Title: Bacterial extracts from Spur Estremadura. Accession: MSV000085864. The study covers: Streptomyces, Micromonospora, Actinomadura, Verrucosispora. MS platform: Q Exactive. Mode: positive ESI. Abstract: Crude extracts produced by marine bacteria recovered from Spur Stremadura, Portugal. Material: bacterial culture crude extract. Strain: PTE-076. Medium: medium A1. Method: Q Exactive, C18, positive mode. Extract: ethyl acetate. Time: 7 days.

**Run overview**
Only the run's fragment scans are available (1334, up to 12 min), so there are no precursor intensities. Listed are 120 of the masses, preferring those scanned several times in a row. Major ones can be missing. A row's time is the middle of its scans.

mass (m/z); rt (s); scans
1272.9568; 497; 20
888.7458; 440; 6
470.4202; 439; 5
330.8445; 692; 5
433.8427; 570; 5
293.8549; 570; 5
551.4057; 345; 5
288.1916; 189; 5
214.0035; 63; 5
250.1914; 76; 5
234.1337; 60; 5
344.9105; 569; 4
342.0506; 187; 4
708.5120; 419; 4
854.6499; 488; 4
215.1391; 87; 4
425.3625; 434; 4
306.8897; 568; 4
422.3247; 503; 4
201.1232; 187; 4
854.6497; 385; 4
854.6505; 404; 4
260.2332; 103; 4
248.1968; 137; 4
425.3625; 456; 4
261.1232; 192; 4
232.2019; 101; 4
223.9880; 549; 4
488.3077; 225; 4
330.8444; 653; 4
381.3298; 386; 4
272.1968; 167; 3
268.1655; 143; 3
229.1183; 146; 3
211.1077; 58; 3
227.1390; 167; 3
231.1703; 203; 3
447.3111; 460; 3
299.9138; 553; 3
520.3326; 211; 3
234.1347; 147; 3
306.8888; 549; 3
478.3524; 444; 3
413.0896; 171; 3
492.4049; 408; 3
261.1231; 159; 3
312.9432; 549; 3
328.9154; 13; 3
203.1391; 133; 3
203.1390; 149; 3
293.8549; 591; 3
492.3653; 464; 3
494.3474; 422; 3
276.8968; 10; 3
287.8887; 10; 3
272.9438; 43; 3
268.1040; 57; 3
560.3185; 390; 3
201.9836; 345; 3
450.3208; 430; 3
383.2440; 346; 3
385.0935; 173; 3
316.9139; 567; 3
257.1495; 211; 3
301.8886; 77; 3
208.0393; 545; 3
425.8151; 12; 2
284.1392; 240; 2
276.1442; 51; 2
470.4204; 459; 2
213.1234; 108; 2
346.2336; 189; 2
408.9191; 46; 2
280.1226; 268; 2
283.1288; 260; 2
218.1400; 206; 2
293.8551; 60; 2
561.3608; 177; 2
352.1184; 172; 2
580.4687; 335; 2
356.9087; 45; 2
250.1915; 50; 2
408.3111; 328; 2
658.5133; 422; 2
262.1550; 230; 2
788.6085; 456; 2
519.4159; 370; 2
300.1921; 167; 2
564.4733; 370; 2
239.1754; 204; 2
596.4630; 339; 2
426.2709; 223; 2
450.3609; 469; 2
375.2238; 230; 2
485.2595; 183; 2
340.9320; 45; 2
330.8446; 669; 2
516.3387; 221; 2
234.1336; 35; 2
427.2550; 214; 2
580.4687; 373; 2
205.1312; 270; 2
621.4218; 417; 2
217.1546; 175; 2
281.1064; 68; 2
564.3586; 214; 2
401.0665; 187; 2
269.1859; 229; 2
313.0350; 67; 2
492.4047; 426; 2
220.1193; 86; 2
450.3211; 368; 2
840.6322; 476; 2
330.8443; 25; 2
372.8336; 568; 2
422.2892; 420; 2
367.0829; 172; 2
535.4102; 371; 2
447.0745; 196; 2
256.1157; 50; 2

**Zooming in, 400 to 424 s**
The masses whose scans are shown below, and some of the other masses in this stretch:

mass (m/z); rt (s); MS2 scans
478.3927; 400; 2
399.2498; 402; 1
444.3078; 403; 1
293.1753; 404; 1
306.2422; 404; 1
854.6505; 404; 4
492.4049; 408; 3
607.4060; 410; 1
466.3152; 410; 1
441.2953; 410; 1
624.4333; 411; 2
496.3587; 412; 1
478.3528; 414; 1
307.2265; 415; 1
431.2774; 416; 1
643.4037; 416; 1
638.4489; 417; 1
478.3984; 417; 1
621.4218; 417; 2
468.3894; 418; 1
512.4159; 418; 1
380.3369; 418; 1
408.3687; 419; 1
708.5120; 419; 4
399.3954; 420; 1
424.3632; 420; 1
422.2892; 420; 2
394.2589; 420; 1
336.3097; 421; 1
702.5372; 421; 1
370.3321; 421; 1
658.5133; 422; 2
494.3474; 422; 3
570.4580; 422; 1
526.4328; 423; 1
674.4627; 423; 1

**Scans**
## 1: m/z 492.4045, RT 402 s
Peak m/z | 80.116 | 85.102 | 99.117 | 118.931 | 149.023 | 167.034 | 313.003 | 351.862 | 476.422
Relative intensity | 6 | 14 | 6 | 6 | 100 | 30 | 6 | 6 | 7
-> Likely formula C30H50O4 ([M+NH4]+, ion C30H54NO4+). (p = 0.90). Class: Benzene and substituted derivatives.
Structure candidates for C30H50O4 [M+NH4]+, most likely first: Diundecyl phthalate, CCCCCCCCCCCOC(=O)c1ccccc1C(=O)OCCCCCCCCCCC (4%); bis(9-methyldecyl) benzene-1,4-dicarboxylate, CC(C)CCCCCCCCOC(=O)c1ccc(C(=O)OCCCCCCCCC(C)C)cc1 (3%); CCCCCCCCCCCCOC(=O)c1ccc(C(=O)OCCCCCCCCCC)cc1 (in silico) (3%); something else (90%)
Peak formulas, by exact mass: 85.102: C6H13+; 99.117: C7H15+; 149.023: C8H5O3+; 167.034: C8H7O4+

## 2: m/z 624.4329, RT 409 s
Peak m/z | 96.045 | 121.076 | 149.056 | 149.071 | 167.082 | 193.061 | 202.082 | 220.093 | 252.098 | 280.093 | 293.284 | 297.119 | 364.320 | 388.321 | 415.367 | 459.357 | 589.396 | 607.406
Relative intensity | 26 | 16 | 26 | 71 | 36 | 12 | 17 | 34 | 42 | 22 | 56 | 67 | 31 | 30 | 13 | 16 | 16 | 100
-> [M+NH4]+ of C32H54N4O7; a weak lead is Rakicidin A, C=C1C=CC(=O)N(C)CC(=O)NC(C(O)C(N)=O)C(=O)OC(C(C)CCCCCCCCCCCC(C)C)C(C)C(=O)N1 or something close to it. (p = 0.52). Class: Peptidomimetics.
Structure candidates for C32H54N4O7 [M+NH4]+, most likely first: Rakicidin A, C=C1C=CC(=O)N(C)CC(=O)NC(C(O)C(N)=O)C(=O)OC(C(C)CCCCCCCCCCCC(C)C)C(C)C(=O)N1 (29%); Rakicidin H, C=C1C=CC(=O)N(C)CC(=O)NC(C(O)C(N)=O)C(=O)OC(C(C)CCCCCCCCCCCCCC)C(C)C(=O)N1 (13%); C=C1C=CC(=O)N(C)CC(=O)NC(C(O)C(N)=O)C(=O)OC(C(C)CCCCCCCCCCCCC(C)C)CC(=O)N1 (6%); something else (52%)
Peak formulas, by exact mass: 96.045: C5H6NO+; 121.076: C7H9N2+; 149.056: C4H9N2O4+; 149.071: C8H9N2O+; 167.082: C8H11N2O2+; 193.061: C9H9N2O3+; 202.082: C7H12N3O4+; 220.093: C7H14N3O5+; 252.098: C11H14N3O4+; 280.093: C12H14N3O5+; 293.284: C20H37O+; 297.119: C12H17N4O5+; 364.320: C23H42NO2+; 388.321: C25H42NO2+; 415.367: C27H47N2O+; 459.357: C28H47N2O3+; 589.396: C32H53N4O6+; 607.406: C32H55N4O7+

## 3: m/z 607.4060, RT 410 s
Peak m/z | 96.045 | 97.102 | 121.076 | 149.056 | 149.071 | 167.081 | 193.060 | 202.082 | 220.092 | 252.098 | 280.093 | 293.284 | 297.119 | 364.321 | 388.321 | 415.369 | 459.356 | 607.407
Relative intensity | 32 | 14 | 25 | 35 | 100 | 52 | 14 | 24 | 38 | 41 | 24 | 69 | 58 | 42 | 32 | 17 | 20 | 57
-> Elutes with scan 2, and together they fit one molecule, C32H54N4O7, as [M+NH4]+ there and [M+H]+ here. That would make the ion C32H55N4O7+.
Peak formulas, by exact mass: 96.045: C5H6NO+; 97.102: C7H13+; 121.076: C7H9N2+; 149.056: C4H9N2O4+; 149.071: C8H9N2O+; 167.081: C8H11N2O2+; 193.060: C9H9N2O3+; 202.082: C7H12N3O4+; 220.092: C7H14N3O5+; 252.098: C11H14N3O4+; 280.093: C12H14N3O5+; 293.284: C20H37O+; 297.119: C12H17N4O5+; 364.321: C23H42NO2+; 388.321: C25H42NO2+; 415.369: C27H47N2O+; 607.407: C32H55N4O7+ precursor

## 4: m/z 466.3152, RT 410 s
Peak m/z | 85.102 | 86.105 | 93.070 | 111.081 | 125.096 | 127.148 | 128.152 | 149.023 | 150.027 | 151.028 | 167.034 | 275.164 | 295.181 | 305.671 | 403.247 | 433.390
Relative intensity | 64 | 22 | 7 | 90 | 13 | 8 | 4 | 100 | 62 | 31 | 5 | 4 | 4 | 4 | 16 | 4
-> Best ion formula, uncertain: C26H44NO6+. (p = 0.70).
Peak formulas, by exact mass: 85.102: C6H13+; 93.070: C7H9+; 111.081: C7H11O+; 125.096: C8H13O+; 127.148: C9H19+; 149.023: C8H5O3+; 167.034: C8H7O4+; 275.164: C17H23O3+; 403.247: C24H35O5+

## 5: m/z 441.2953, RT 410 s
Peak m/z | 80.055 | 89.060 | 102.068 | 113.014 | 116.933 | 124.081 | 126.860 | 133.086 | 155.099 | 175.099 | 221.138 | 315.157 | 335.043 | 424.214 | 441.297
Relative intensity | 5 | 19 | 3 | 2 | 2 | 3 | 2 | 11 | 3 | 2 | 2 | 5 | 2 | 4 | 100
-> Best ion formula, uncertain: C26H42NaO4+. Another ion of the same compound would help confirm this. (p = 0.63).
Peak formulas, by exact mass: 315.157: C17H24NaO4+; 441.297: C26H42NaO4+ precursor

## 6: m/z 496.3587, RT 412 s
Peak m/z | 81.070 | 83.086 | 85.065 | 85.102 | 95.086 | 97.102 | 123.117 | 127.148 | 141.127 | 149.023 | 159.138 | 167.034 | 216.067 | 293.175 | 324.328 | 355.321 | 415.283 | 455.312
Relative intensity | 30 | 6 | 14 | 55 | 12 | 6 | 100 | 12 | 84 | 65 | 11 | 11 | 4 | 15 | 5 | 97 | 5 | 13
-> By mass alone: 141.127 C9H17O+, 127.148 C9H19+, 123.117 C9H15+, 97.102 C7H13+, 95.086 C7H11+, 85.102 C6H13+, 85.065 C5H9O+, 81.070 C6H9+. Formula: undetermined. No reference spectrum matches.

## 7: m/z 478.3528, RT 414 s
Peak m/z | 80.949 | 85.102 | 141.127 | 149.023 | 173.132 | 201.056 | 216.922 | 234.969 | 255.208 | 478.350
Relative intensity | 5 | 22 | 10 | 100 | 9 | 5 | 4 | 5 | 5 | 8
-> Best ion formula, uncertain: C28H48NO5+. (p = 0.76).
Peak formulas, by exact mass: 85.102: C6H13+; 141.127: C9H17O+; 149.023: C8H5O3+; 173.132: C13H17+; 478.350: C28H48NO5+ precursor

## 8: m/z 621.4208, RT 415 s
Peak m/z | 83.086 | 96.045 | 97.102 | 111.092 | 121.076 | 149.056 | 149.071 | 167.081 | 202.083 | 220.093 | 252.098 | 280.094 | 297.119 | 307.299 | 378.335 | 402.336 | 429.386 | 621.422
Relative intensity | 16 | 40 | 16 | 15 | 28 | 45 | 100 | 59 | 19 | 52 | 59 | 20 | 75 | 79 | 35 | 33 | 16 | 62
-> The ion is C33H57N4O7+. (p = 1.00).
Peak formulas, by exact mass: 83.086: C6H11+; 96.045: C5H6NO+; 97.102: C7H13+; 111.092: C6H11N2+; 121.076: C7H9N2+; 149.056: C4H9N2O4+; 149.071: C8H9N2O+; 167.081: C8H11N2O2+; 202.083: C7H12N3O4+; 220.093: C7H14N3O5+; 252.098: C11H14N3O4+; 280.094: C12H14N3O5+; 297.119: C12H17N4O5+; 307.299: C21H39O+; 378.335: C22H42N4O+•; 402.336: C26H44NO2+; 621.422: C33H57N4O7+ precursor

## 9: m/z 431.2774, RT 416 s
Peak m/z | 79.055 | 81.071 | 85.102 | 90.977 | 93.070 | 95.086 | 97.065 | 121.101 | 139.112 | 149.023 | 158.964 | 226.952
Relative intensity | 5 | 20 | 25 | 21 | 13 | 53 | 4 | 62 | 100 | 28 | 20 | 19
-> Best ion formula, uncertain: C24H40NaO5+. This spectrum alone may not be enough to confirm it. (p = 0.60).
Structure candidates for C24H40O5 [M+Na]+, most likely first: cholic acid, CC(CCC(=O)O)C1CCC2C3C(O)CC4CC(O)CCC4(C)C3CC(O)C12C (12%); CC(C(=O)OCCO)C1CCC2C3C(O)CC4CC(O)CCC4(C)C3CCC12C (3%); something else (85%)
Peak formulas, by exact mass: 79.055: C6H7+; 81.071: C6H9+; 85.102: C6H13+; 93.070: C7H9+; 95.086: C7H11+; 97.065: C6H9O+; 121.101: C9H13+; 139.112: C9H15O+; 149.023: C8H5O3+

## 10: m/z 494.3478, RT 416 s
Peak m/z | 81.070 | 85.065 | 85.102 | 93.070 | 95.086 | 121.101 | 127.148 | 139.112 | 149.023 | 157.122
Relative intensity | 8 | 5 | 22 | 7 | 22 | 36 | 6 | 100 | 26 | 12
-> The ion is C28H48NO6+. (p = 0.98).
Peak formulas, by exact mass: 81.070: C6H9+; 85.065: C5H9O+; 85.102: C6H13+; 93.070: C7H9+; 95.086: C7H11+; 121.101: C9H13+; 127.148: C9H19+; 139.112: C9H15O+; 149.023: C8H5O3+; 157.122: C9H17O2+

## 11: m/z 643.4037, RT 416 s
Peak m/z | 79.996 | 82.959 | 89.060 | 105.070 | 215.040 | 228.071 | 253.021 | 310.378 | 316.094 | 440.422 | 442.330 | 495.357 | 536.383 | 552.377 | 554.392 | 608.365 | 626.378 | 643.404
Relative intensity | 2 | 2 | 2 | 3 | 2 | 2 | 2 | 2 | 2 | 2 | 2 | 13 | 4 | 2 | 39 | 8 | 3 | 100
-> Best ion formula, uncertain: C33H56N4NaO7+. (p = 0.63).
Peak formulas, by exact mass: 105.070: C8H9+; 253.021: C8H5N4O6+; 536.383: C31H51N3NaO3+; 552.377: C31H51N3NaO4+; 554.392: C31H53N3NaO4+; 626.378: C33H53N3NaO7+; 643.404: C33H56N4NaO7+ precursor

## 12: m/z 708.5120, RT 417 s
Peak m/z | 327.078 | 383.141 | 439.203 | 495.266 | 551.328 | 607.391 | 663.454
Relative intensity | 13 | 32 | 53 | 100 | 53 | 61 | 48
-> Precursor loses C2H7N to 663.454. Ranked ion formulas (unconfirmed): C44H71NO4P+ 0.16. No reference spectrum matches.

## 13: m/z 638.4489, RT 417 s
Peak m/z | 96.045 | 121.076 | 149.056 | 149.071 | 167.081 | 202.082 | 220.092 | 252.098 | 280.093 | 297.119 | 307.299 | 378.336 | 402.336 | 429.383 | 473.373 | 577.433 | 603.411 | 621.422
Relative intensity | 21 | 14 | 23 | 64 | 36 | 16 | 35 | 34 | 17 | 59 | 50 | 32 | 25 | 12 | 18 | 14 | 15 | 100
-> [M+NH4]+ of C33H56N4O7: Rakicidin B, C=C1C=CC(=O)N(C)CC(=O)NC(C(O)C(N)=O)C(=O)OC(C(C)CCCCCCCCCCCCC(C)C)C(C)C(=O)N1, or an isomer much like it. (p = 0.91). Class: Peptidomimetics.
Structure candidates for C33H56N4O7 [M+NH4]+, most likely first: Rakicidin B, C=C1C=CC(=O)N(C)CC(=O)NC(C(O)C(N)=O)C(=O)OC(C(C)CCCCCCCCCCCCC(C)C)C(C)C(=O)N1 (40%); Rakicidin I, C=C1C=CC(=O)N(C)CC(=O)NC(C(O)C(N)=O)C(=O)OC(C(C)CCCCCCCCCCCCCCC)C(C)C(=O)N1 (19%); something else (41%)
Peak formulas, by exact mass: 96.045: C5H6NO+; 121.076: C7H9N2+; 149.056: C4H9N2O4+; 149.071: C8H9N2O+; 167.081: C8H11N2O2+; 202.082: C7H12N3O4+; 220.092: C7H14N3O5+; 252.098: C11H14N3O4+; 280.093: C12H14N3O5+; 297.119: C12H17N4O5+; 307.299: C21H39O+; 378.336: C24H44NO2+; 402.336: C26H44NO2+; 429.383: C28H49N2O+; 473.373: C29H49N2O3+; 577.433: C32H57N4O5+; 603.411: C33H55N4O6+; 621.422: C33H57N4O7+

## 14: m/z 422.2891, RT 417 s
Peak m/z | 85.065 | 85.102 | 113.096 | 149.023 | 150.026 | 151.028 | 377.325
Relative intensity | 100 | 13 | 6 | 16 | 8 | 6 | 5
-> Likely formula C24H36O5 ([M+NH4]+, ion C24H40NO5+). (p = 0.72).
Peak formulas, by exact mass: 85.065: C5H9O+; 85.102: C6H13+; 113.096: C7H13O+; 149.023: C8H5O3+

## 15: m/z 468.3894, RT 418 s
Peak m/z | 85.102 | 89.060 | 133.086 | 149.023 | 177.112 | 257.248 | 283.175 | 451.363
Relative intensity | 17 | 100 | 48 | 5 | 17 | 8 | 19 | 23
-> Likely formula C24H50O7 ([M+NH4]+, ion C24H54NO7+). (p = 0.82).
Structure candidates for C24H50O7 [M+NH4]+, most likely first: Hexaethylene glycol monododecyl ether, CCCCCCCCCCCCOCCOCCOCCOCCOCCOCCO (38%); CCCCCCCCCCC(C)OCCOCCOCCOCCOCCOCCO (in silico) (5%); something else (57%)
Peak formulas, by exact mass: 85.102: C6H13+; 257.248: C16H33O2+; 283.175: C12H27O7+; 451.363: C24H51O7+

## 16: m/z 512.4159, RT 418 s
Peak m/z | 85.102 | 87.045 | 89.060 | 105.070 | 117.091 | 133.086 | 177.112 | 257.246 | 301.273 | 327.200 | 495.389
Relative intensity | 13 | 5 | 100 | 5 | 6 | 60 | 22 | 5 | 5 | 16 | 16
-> Likely Dodecylheptaglycol, CCCCCCCCCCCCOCCOCCOCCOCCOCCOCCOCCO or a close isomer (C26H54O8, [M+NH4]+). (p = 0.70). Class: Organooxygen compounds.
Peak formulas, by exact mass: 85.102: C6H13+; 87.045: C4H7O2+; 89.060: C4H9O2+; 105.070: C8H9+; 117.091: C6H13O2+; 133.086: C6H13O3+; 177.112: C8H17O4+; 327.200: C14H31O8+; 495.389: C26H55O8+

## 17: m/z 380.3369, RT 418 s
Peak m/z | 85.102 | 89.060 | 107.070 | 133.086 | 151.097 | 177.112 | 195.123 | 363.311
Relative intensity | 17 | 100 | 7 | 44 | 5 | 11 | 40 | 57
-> Likely 3,6,9,12-Tetraoxatetracosan-1-ol, CCCCCCCCCCCCOCCOCCOCCOCCO or a close isomer (C20H42O5, [M+NH4]+). (p = 0.73).
Peak formulas, by exact mass: 85.102: C6H13+; 107.070: C4H11O3+; 151.097: C6H15O4+; 195.123: C8H19O5+; 363.311: C20H43O5+

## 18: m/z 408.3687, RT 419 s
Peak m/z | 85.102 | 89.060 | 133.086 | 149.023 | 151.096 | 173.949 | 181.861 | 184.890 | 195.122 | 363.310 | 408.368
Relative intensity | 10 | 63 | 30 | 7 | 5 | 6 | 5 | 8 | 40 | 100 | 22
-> [M+NH4]+ of C22H46O5; a weak lead is 2-[2-[2-(2-tetradecoxyethoxy)ethoxy]ethoxy]ethanol, CCCCCCCCCCCCCCOCCOCCOCCOCCO or something close to it. (p = 0.69).
Peak formulas, by exact mass: 85.102: C6H13+; 151.096: C6H15O4+; 195.122: C8H19O5+; 363.310: C20H43O5+; 408.368: C22H50NO5+ precursor

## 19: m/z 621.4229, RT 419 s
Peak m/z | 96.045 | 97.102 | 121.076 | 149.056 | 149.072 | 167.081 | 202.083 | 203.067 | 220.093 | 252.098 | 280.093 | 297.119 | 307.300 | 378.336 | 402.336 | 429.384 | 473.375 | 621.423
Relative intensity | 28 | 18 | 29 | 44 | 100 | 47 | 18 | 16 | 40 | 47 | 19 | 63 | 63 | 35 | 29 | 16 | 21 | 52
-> Comes out with scan 13, and the two masses fit one molecule, C33H56N4O7, as [M+NH4]+ there and [M+H]+ here. The ion is then C33H57N4O7+.
Peak formulas, by exact mass: 96.045: C5H6NO+; 97.102: C7H13+; 121.076: C7H9N2+; 149.056: C4H9N2O4+; 149.072: C8H9N2O+; 167.081: C8H11N2O2+; 202.083: C7H12N3O4+; 203.067: C7H11N2O5+; 220.093: C7H14N3O5+; 252.098: C11H14N3O4+; 280.093: C12H14N3O5+; 297.119: C12H17N4O5+; 307.300: C21H39O+; 378.336: C24H44NO2+; 402.336: C26H44NO2+; 429.384: C28H49N2O+; 473.375: C29H49N2O3+; 621.423: C33H57N4O7+ precursor

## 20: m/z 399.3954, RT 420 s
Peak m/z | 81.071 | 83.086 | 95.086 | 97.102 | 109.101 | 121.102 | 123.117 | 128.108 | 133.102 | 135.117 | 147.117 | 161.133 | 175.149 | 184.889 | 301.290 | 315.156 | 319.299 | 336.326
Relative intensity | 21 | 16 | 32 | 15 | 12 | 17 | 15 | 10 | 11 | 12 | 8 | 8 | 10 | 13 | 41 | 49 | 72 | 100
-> By mass alone: 161.133 C12H17+, 147.117 C11H15+, 135.117 C10H15+, 128.108 C7H14NO+, 123.117 C9H15+, 121.102 C9H13+, 109.101 C8H13+, 97.102 C7H13+, 95.086 C7H11+. Formula: undetermined. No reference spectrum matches.

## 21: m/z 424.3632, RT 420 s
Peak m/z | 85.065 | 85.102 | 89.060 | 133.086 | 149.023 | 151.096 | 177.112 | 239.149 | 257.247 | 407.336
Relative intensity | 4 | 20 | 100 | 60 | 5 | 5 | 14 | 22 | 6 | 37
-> [M+NH4]+ of C22H46O6; a weak lead is Laureth-5, CCCCCCCCCCCCOCCOCCOCCOCCOCCO or something close to it. (p = 0.68).
Peak formulas, by exact mass: 85.065: C5H9O+; 85.102: C6H13+; 151.096: C6H15O4+; 239.149: C10H23O6+; 407.336: C22H47O6+

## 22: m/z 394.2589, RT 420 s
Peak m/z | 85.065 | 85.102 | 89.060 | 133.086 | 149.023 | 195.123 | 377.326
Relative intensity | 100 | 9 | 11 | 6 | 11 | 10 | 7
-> Likely formula C22H32O5 ([M+NH4]+, ion C22H36NO5+). (p = 0.90). Class: Benzene and substituted derivatives.
Structure candidates for C22H32O5 [M+NH4]+, most likely first: 1-O-nonyl 2-O-(oxolan-2-ylmethyl) benzene-1,2-dicarboxylate, CCCCCCCCCOC(=O)c1ccccc1C(=O)OCC1CCCO1 (31%); something else (69%)
Peak formulas, by exact mass: 85.065: C5H9O+; 85.102: C6H13+; 149.023: C8H5O3+; 195.123: C8H19O5+

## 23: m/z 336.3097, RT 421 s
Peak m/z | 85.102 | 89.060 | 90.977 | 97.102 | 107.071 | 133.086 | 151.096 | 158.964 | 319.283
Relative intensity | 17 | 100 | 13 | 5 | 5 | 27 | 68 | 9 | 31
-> [M+NH4]+ of C18H38O4; a weak lead is Triethylene Glycol Monododecyl Ether, CCCCCCCCCCCCOCCOCCOCCO or something close to it. (p = 0.63).
Peak formulas, by exact mass: 85.102: C6H13+; 97.102: C7H13+; 107.071: C4H11O3+; 151.096: C6H15O4+; 319.283: C18H39O4+

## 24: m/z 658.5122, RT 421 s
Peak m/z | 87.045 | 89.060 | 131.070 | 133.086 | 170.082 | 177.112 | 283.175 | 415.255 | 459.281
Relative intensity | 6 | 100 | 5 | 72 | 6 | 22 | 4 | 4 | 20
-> Likely formula C33H68O11 ([M+NH4]+, ion C33H72NO11+). (p = 0.77).
Structure candidates for C33H68O11 [M+NH4]+, most likely first: C13-Alcohol-10-ethoxylate, CCCCCCCCCCCCCOCCOCCOCCOCCOCCOCCOCCOCCOCCOCCO (23%); CCCCCCCCCCCC(C)OCCOCCOCCOCCOCCOCCOCCOCCOCCOCCO (20%); CC(C)CCCCCCCCCCOCCOCCOCCOCCOCCOCCOCCOCCOCCOCCO (5%); something else (52%)
Peak formulas, by exact mass: 87.045: C4H7O2+; 89.060: C4H9O2+; 131.070: C6H11O3+; 133.086: C6H13O3+; 170.082: C8H12NO3+; 177.112: C8H17O4+; 283.175: C12H27O7+; 415.255: C18H39O10+; 459.281: C20H43O11+

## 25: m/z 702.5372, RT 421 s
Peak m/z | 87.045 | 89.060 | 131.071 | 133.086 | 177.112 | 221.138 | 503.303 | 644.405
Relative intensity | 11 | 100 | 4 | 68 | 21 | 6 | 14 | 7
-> Likely formula C35H72O12 ([M+NH4]+, ion C35H76NO12+). (p = 0.85).
Structure candidates for C35H72O12 [M+NH4]+, most likely first: CCCCCCCCCCCCCOCCOCCOCCOCCOCCOCCOCCOCCOCCOCCOCCO (46%); CC(C)CCCCCCCCCCOCCOCCOCCOCCOCCOCCOCCOCCOCCOCCOCCO (4%); something else (50%)
Peak formulas, by exact mass: 87.045: C4H7O2+; 89.060: C4H9O2+; 131.071: C6H11O3+; 133.086: C6H13O3+; 177.112: C8H17O4+; 221.138: C10H21O5+

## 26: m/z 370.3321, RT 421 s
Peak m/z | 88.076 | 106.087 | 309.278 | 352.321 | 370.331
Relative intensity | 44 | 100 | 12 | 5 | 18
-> Probably FA 18:1 amide of diethanolamine, C22H43NO3, as [M+H]+. (p = 0.77).
Peak formulas, by exact mass: 88.076: C4H10NO+; 106.087: C4H12NO2+; 309.278: C20H37O2+; 352.321: C22H42NO2+; 370.331: C22H44NO3+ precursor

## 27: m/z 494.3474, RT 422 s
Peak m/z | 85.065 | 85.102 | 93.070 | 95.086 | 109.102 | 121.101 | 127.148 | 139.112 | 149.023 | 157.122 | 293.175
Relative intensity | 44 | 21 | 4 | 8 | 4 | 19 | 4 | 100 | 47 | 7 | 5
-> The ion is C28H48NO6+. (p = 0.98).
Peak formulas, by exact mass: 85.065: C5H9O+; 85.102: C6H13+; 93.070: C7H9+; 95.086: C7H11+; 109.102: C8H13+; 121.101: C9H13+; 127.148: C9H19+; 139.112: C9H15O+; 149.023: C8H5O3+; 157.122: C9H17O2+; 293.175: C17H25O4+

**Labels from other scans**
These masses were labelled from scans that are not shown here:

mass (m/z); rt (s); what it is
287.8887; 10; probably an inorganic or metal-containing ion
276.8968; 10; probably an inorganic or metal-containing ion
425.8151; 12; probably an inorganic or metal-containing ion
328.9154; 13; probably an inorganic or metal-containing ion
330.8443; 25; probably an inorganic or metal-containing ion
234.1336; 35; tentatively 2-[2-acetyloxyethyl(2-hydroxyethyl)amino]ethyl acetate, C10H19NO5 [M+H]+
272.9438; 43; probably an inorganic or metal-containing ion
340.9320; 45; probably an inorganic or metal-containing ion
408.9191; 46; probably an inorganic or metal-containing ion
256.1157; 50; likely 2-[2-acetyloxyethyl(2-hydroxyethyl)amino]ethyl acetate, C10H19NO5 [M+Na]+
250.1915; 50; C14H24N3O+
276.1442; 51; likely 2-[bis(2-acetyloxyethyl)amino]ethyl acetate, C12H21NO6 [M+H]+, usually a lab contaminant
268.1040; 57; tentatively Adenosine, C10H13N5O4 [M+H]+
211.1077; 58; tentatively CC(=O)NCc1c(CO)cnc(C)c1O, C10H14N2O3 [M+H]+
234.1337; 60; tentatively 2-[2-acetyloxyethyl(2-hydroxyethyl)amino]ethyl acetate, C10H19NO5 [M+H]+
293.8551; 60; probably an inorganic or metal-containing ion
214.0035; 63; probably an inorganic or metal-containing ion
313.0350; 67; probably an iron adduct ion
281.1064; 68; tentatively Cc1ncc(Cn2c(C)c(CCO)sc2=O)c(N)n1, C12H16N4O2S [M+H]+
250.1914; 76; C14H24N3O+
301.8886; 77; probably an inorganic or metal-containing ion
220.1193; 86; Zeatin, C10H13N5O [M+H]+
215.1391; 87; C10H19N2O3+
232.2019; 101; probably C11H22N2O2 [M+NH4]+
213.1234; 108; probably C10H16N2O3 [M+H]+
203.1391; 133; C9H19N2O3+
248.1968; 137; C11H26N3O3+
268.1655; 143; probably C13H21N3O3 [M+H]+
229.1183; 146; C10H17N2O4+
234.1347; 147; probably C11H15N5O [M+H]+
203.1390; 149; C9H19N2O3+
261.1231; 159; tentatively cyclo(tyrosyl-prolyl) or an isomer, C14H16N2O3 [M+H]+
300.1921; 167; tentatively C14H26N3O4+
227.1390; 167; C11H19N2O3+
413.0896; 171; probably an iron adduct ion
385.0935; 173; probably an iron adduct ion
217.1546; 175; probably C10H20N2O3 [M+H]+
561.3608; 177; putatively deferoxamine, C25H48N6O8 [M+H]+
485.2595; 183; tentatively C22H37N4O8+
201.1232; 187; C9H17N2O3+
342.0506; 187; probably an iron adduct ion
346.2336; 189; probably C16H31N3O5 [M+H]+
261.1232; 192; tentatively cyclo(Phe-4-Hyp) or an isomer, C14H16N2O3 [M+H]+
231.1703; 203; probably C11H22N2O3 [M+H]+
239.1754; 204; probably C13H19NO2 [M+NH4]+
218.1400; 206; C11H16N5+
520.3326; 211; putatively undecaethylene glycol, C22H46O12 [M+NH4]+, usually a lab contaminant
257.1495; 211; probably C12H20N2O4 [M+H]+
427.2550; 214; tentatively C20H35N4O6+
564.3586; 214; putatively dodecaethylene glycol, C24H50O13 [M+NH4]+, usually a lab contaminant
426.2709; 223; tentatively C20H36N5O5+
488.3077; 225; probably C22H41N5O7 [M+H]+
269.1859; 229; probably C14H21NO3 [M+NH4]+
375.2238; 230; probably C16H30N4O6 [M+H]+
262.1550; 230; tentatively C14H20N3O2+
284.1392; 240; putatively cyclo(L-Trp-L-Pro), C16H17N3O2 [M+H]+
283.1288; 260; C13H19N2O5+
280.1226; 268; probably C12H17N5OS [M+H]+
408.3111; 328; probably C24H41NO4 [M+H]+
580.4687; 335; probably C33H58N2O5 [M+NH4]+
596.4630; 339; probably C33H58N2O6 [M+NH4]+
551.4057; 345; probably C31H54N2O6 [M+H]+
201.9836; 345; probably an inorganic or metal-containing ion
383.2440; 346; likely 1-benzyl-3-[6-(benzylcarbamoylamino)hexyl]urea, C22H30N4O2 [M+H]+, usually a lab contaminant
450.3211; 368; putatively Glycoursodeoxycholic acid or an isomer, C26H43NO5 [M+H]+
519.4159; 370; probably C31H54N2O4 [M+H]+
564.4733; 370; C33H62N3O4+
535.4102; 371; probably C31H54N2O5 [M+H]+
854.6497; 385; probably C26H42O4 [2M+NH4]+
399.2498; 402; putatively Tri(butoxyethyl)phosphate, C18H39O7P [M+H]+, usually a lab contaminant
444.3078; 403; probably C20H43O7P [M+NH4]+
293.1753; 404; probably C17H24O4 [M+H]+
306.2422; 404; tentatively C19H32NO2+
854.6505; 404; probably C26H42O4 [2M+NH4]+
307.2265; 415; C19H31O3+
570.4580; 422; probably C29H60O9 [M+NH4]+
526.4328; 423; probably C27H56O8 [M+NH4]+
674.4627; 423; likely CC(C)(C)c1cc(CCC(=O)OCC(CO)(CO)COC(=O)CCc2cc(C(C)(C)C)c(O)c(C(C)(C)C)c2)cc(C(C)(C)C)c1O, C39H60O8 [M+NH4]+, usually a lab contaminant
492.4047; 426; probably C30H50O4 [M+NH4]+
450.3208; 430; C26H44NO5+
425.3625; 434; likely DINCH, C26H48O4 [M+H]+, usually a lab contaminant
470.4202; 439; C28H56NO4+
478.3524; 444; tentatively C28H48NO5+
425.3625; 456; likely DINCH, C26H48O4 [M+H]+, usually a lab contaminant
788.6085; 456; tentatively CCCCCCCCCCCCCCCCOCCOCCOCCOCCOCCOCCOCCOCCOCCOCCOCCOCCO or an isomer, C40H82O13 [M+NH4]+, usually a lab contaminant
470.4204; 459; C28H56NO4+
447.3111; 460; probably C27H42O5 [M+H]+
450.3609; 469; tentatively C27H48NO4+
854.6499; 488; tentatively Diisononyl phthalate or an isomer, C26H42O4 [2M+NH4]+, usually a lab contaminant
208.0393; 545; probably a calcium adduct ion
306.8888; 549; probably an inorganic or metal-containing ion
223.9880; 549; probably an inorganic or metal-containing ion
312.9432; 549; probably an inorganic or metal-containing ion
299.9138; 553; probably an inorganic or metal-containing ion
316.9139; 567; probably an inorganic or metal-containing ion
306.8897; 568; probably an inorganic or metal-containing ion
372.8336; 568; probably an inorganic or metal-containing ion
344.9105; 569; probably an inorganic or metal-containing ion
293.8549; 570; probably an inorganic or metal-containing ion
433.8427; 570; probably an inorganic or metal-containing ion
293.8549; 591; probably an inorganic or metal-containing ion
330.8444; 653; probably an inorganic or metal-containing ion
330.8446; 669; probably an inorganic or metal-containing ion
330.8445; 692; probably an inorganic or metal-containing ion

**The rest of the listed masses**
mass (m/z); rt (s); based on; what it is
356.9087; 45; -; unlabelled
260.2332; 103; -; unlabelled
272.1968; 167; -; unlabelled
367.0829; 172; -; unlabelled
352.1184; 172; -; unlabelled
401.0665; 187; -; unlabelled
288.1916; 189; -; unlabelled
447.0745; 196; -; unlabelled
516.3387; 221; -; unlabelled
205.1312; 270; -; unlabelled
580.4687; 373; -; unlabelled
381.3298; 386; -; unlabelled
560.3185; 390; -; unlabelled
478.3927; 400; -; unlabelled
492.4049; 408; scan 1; probably C30H50O4 [M+NH4]+
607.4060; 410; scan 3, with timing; probably [M+H]+ of the molecule that gives 624.4333 (tentatively Rakicidin A or an isomer)
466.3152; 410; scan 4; tentatively C26H44NO6+
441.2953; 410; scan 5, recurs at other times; tentatively C26H42NaO4+ (perhaps background, or a peak's tail)
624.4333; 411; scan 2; tentatively Rakicidin A or an isomer, C32H54N4O7 [M+NH4]+
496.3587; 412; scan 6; unlabelled
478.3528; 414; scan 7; tentatively C28H48NO5+
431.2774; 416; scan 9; tentatively C24H40NaO5+
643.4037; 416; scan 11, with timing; probably [M+Na]+ of the molecule that gives 638.4489 (Rakicidin B or an isomer)
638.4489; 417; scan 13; Rakicidin B or an isomer, C33H56N4O7 [M+NH4]+
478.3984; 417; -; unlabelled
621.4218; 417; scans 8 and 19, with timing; probably [M+H]+ of the molecule that gives 638.4489 (Rakicidin B or an isomer)
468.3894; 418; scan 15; probably C24H50O7 [M+NH4]+, in a PEG-type series, so probably a contaminant
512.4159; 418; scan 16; likely Dodecylheptaglycol or an isomer, C26H54O8 [M+NH4]+, usually a lab contaminant
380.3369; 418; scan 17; likely 3,6,9,12-Tetraoxatetracosan-1-ol or an isomer, C20H42O5 [M+NH4]+, usually a lab contaminant
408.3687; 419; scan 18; tentatively 2-[2-[2-(2-tetradecoxyethoxy)ethoxy]ethoxy]ethanol or an isomer, C22H46O5 [M+NH4]+, usually a lab contaminant
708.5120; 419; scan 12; unlabelled
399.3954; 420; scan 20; unlabelled
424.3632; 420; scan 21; tentatively Laureth-5 or an isomer, C22H46O6 [M+NH4]+, usually a lab contaminant
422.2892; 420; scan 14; probably C24H36O5 [M+NH4]+
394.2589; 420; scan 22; probably C22H32O5 [M+NH4]+
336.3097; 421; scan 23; tentatively Triethylene Glycol Monododecyl Ether or an isomer, C18H38O4 [M+NH4]+, usually a lab contaminant
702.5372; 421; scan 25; probably C35H72O12 [M+NH4]+
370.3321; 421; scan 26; likely FA 18:1 amide of diethanolamine, C22H43NO3 [M+H]+, usually a lab contaminant
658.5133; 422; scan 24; probably C33H68O11 [M+NH4]+
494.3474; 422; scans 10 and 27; C28H48NO6+
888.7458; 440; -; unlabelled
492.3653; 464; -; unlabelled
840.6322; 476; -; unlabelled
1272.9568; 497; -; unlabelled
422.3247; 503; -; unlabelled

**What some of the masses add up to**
- At 411 s, 2 masses probably come from one molecule, tentatively Rakicidin A or an isomer (C32H54N4O7): 624.4333 [M+NH4]+ and 607.4060 [M+H]+.
- At 417 s, 3 masses probably come from one molecule, Rakicidin B or an isomer (C33H56N4O7): 638.4489 [M+NH4]+, 621.4218 [M+H]+ and 643.4037 [M+Na]+.